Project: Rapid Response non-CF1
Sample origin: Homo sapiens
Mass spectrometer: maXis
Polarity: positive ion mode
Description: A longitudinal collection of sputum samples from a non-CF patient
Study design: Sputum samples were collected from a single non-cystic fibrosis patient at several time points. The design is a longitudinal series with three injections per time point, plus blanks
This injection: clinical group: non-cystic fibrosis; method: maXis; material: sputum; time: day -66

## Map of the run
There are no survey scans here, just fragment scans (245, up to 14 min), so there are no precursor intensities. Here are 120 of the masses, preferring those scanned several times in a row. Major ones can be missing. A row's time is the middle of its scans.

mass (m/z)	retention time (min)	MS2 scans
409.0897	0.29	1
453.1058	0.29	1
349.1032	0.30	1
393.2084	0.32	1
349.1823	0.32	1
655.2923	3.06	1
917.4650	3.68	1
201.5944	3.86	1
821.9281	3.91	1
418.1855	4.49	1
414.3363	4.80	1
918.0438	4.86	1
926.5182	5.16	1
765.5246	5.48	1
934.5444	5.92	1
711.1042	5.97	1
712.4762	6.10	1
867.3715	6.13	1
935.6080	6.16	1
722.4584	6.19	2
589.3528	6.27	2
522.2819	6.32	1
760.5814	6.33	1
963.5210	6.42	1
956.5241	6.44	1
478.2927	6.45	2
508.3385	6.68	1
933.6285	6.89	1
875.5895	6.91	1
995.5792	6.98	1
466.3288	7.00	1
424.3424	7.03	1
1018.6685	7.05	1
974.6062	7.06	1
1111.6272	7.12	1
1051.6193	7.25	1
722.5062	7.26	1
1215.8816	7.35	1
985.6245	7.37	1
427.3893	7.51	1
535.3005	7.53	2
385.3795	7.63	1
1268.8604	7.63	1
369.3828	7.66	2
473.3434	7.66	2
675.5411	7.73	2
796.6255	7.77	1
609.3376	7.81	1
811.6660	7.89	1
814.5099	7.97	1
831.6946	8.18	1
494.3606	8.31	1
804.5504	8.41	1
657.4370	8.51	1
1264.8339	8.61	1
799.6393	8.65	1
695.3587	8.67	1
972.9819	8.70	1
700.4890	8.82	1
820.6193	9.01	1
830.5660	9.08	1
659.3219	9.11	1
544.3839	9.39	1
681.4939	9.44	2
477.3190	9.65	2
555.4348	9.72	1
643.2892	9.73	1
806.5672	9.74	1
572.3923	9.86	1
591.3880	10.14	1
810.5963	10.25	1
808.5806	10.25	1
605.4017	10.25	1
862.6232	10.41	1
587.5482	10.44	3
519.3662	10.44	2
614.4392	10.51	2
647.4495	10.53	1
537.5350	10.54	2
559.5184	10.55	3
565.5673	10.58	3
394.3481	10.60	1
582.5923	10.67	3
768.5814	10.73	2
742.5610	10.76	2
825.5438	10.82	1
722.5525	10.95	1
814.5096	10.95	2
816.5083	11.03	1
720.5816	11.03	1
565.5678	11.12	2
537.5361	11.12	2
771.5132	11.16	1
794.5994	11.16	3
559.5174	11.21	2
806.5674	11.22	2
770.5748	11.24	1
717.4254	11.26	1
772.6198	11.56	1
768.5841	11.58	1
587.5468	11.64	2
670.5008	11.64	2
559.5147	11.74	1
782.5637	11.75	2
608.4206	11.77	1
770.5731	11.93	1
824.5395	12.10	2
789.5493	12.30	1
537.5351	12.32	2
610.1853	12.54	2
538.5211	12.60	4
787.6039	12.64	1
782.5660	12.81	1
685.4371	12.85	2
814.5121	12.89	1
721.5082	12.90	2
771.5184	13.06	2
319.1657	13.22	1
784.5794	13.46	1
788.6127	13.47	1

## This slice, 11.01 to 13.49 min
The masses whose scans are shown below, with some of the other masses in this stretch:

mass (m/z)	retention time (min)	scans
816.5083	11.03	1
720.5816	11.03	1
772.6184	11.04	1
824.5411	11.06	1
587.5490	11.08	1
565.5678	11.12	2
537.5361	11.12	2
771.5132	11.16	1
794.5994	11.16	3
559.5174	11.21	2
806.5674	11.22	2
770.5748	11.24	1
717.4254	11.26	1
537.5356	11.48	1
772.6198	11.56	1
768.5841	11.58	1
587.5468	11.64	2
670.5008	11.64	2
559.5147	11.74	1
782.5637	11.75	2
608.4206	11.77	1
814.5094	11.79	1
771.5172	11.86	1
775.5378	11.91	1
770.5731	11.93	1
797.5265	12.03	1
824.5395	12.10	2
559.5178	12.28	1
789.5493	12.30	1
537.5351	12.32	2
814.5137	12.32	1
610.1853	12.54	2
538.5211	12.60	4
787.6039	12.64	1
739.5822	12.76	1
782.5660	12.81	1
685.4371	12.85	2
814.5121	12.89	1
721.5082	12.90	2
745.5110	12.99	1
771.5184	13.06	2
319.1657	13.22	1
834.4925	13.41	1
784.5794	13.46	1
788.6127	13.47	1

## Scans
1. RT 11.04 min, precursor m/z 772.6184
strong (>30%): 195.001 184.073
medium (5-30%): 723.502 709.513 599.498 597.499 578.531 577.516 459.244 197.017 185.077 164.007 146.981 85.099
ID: Probably PC O-36:2, C44H86NO7P, as [M+H]+.
Fragment ions:
- 577.516: C37H69O4+
- 597.499: C36H70O4P+

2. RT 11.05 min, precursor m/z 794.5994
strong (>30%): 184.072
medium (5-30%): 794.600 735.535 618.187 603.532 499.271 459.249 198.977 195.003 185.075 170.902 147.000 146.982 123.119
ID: Best ion formula, uncertain: C44H86NNaO7P+. Another ion of the same compound would help confirm this.
Fragment ions:
- 146.982: C2H5NaO4P+
- 195.003: C3H9NaO6P+
- 198.977: C5H5NaO5P+
- 794.600: C44H86NNaO7P+ (precursor)

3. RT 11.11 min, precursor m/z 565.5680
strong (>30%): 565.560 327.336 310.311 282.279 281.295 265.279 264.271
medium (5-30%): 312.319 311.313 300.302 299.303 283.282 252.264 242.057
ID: Best ion formula, uncertain: C36H73N2O2+.

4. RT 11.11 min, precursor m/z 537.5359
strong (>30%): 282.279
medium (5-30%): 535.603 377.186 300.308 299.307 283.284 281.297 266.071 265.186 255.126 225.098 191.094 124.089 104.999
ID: Best ion formula, uncertain: C34H69N2O2+.
Fragment ions:
- 282.279: C18H36NO+
Ranked candidates for C34H68N2O2 [M+H]+:
- N-[2-(hexadecanoylamino)ethyl]hexadecanamide, CCCCCCCCCCCCCCCC(=O)NCCNC(=O)CCCCCCCCCCCCCCC: 0.37
- other: 0.63

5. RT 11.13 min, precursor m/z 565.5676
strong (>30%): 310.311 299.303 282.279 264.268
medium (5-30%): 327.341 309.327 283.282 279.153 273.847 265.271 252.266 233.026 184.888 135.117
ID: Best ion formula, uncertain: C36H73N2O2+.
Fragment ions:
- 135.117: C10H15+
- 264.268: C18H34N+
- 282.279: C18H36NO+
- 309.327: C20H41N2+
- 310.311: C20H40NO+
Ranked candidates for C36H72N2O2 [M+H]+:
- N-[2-(hexadecanoylamino)ethyl]octadecanamide, CCCCCCCCCCCCCCCCCC(=O)NCCNC(=O)CCCCCCCCCCCCCCC: 0.37
- N-[4-(hexadecanoylamino)butyl]hexadecanamide, CCCCCCCCCCCCCCCC(=O)NCCCCNC(=O)CCCCCCCCCCCCCCC: 0.03
- other: 0.60

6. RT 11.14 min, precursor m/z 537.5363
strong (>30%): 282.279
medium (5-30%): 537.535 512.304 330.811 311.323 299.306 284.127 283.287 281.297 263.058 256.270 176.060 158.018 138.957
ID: Best ion formula, uncertain: C34H69N2O2+.
Fragment ions:
- 282.279: C18H36NO+
- 299.306: C18H39N2O+
- 537.535: C34H69N2O2+ (precursor)
Ranked candidates for C34H68N2O2 [M+H]+:
- N-[2-(hexadecanoylamino)ethyl]hexadecanamide, CCCCCCCCCCCCCCCC(=O)NCCNC(=O)CCCCCCCCCCCCCCC: 0.20
- 2-hexyl-N-[2-(2-hexyldecanoylamino)ethyl]decanamide, CCCCCCCCC(CCCCCC)C(=O)NCCNC(=O)C(CCCCCC)CCCCCCCC: 0.03
- other: 0.77

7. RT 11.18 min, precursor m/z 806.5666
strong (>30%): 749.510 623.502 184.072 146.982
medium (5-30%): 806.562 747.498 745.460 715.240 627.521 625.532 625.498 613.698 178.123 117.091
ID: Best ion formula, uncertain: C46H81NO8P+.
Fragment ions:
- 117.091: C6H13O2+
- 178.123: C11H16NO+
- 747.498: C43H72O8P+ (C3H9N lost)
- 749.510: C43H74O8P+ (C3H7N lost)
- 806.562: C46H81NO8P+ (precursor)

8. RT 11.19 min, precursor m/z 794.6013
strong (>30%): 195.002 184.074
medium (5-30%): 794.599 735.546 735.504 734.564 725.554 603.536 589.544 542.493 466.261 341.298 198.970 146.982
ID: Tentatively the lipid PC O-38:5 (C46H84NO7P, [M+H]+).
Fragment ions:
- 542.493: C36H64NO2+
- 603.536: C39H71O4+
- 734.564: C44H79O6P+•
- 794.599: C46H85NO7P+ (precursor)

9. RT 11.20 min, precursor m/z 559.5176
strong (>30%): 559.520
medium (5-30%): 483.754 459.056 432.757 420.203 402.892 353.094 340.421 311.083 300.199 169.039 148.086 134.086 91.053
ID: The ion is C34H68N2NaO2+. Another ion of the same compound would help confirm this.

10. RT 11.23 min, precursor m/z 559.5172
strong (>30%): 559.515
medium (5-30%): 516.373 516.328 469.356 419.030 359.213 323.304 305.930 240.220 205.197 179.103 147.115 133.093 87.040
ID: Best ion formula, uncertain: C34H68N2NaO2+. Another ion of the same compound would help confirm this.

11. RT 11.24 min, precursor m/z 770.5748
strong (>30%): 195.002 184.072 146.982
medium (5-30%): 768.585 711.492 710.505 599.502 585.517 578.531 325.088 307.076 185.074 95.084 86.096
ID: Best ion formula, uncertain: C43H81NO8P+.
Fragment ions:
- 86.096: C5H12N+
- 578.531: C40H68NO+
- 599.502: C39H67O4+
- 711.492: C40H72O8P+ (C3H9N lost)

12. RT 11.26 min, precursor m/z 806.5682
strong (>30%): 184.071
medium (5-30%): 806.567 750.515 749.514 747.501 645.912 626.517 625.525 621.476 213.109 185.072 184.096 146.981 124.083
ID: Best ion formula, uncertain: C46H81NO8P+.

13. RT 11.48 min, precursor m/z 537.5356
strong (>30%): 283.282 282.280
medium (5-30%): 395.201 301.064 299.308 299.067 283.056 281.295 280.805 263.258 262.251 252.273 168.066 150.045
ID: Best ion formula, uncertain: C34H69N2O2+.

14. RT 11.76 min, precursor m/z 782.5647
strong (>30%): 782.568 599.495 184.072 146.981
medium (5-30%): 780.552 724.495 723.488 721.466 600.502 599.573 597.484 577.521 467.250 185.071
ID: Best ion formula, uncertain: C42H82NNaO8P+. Class: Glycerophospholipids.
Fragment ions:
- 146.981: C2H5NaO4P+
- 467.250: C23H41NaO6P+
- 782.568: C42H82NNaO8P+ (precursor)

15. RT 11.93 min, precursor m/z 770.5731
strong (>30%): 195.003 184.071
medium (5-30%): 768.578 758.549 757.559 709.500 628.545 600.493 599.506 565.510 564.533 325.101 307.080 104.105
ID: Best ion formula, uncertain: C43H81NO8P+.

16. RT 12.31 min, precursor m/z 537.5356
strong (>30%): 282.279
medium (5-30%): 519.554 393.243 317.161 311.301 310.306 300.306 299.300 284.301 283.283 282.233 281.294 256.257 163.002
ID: Best ion formula, uncertain: C34H69N2O2+. Much of the strong signal is not assigned to this ion.

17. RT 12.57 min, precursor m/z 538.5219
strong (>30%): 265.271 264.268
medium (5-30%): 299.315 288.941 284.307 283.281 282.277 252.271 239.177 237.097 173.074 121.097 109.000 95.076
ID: Tentatively the lipid Cer 34:1;O2 (C34H67NO3, [M+H]+).
Fragment ions:
- 264.268: C18H34N+
- 282.277: C18H36NO+

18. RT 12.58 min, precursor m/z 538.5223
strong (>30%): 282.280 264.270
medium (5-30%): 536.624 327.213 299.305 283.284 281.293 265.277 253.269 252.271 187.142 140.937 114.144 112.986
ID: The ion is C34H68NO3+.

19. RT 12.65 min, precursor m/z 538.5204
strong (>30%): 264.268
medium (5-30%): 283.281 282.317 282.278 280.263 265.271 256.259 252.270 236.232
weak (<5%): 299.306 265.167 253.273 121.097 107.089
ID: Probably Cer 34:1;O2, C34H67NO3, as [M+H]+.
Fragment ions:
- 264.268: C18H34N+
- 280.263: C18H34NO+
- 282.278: C18H36NO+
- 282.317: C19H40N+

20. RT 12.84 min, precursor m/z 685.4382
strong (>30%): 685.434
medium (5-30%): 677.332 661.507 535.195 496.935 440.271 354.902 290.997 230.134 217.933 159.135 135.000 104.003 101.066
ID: Best ion formula, uncertain: C42H63NaO4P+. Another ion of the same compound would help confirm this.

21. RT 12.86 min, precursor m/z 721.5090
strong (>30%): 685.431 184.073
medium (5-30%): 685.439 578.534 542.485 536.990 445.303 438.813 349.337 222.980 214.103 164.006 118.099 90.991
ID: Best ion formula, uncertain: C44H70N2O4P+. Another ion of the same compound would help confirm this.

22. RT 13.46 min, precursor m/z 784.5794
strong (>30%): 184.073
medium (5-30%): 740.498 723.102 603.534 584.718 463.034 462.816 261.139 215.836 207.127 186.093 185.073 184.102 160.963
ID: Best ion formula, uncertain: C44H83NO8P+.
Fragment ions:
- 160.963: C4H2O5P+
- 603.534: C39H71O4+

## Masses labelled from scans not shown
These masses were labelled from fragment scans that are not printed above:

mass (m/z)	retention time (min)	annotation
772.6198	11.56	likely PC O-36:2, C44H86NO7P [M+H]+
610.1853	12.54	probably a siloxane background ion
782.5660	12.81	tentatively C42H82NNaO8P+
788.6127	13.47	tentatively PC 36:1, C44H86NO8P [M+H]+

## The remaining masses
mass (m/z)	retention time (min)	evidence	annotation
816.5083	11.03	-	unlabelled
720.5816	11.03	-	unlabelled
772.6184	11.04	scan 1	likely PC O-36:2, C44H86NO7P [M+H]+
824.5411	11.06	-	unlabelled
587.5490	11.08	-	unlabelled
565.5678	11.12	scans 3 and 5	tentatively C36H73N2O2+
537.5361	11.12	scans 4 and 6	tentatively C34H69N2O2+
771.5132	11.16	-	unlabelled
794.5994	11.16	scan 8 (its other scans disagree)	tentatively PC O-38:5, C46H84NO7P [M+H]+
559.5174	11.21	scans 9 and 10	probably C34H68N2NaO2+
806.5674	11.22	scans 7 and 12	tentatively C46H81NO8P+
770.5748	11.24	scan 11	tentatively C43H81NO8P+
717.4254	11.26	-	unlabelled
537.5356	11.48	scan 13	tentatively C34H69N2O2+
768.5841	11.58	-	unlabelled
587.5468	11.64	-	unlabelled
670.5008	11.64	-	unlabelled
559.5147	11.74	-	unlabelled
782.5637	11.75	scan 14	tentatively C42H82NNaO8P+
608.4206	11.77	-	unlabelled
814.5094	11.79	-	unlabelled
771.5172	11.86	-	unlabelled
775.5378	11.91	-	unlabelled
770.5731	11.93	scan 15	tentatively C43H81NO8P+
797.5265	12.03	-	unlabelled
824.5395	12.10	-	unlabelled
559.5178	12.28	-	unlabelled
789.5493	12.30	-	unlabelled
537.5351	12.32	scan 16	tentatively C34H69N2O2+ (the spectrum may be mixed)
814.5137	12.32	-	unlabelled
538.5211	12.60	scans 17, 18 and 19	likely Cer 34:1;O2, C34H67NO3 [M+H]+
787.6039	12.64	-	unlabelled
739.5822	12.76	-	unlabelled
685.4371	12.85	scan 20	tentatively C42H63NaO4P+
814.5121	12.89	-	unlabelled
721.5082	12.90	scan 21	tentatively C44H70N2O4P+
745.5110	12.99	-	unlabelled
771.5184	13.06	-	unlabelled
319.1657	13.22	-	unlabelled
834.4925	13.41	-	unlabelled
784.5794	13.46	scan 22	tentatively C44H83NO8P+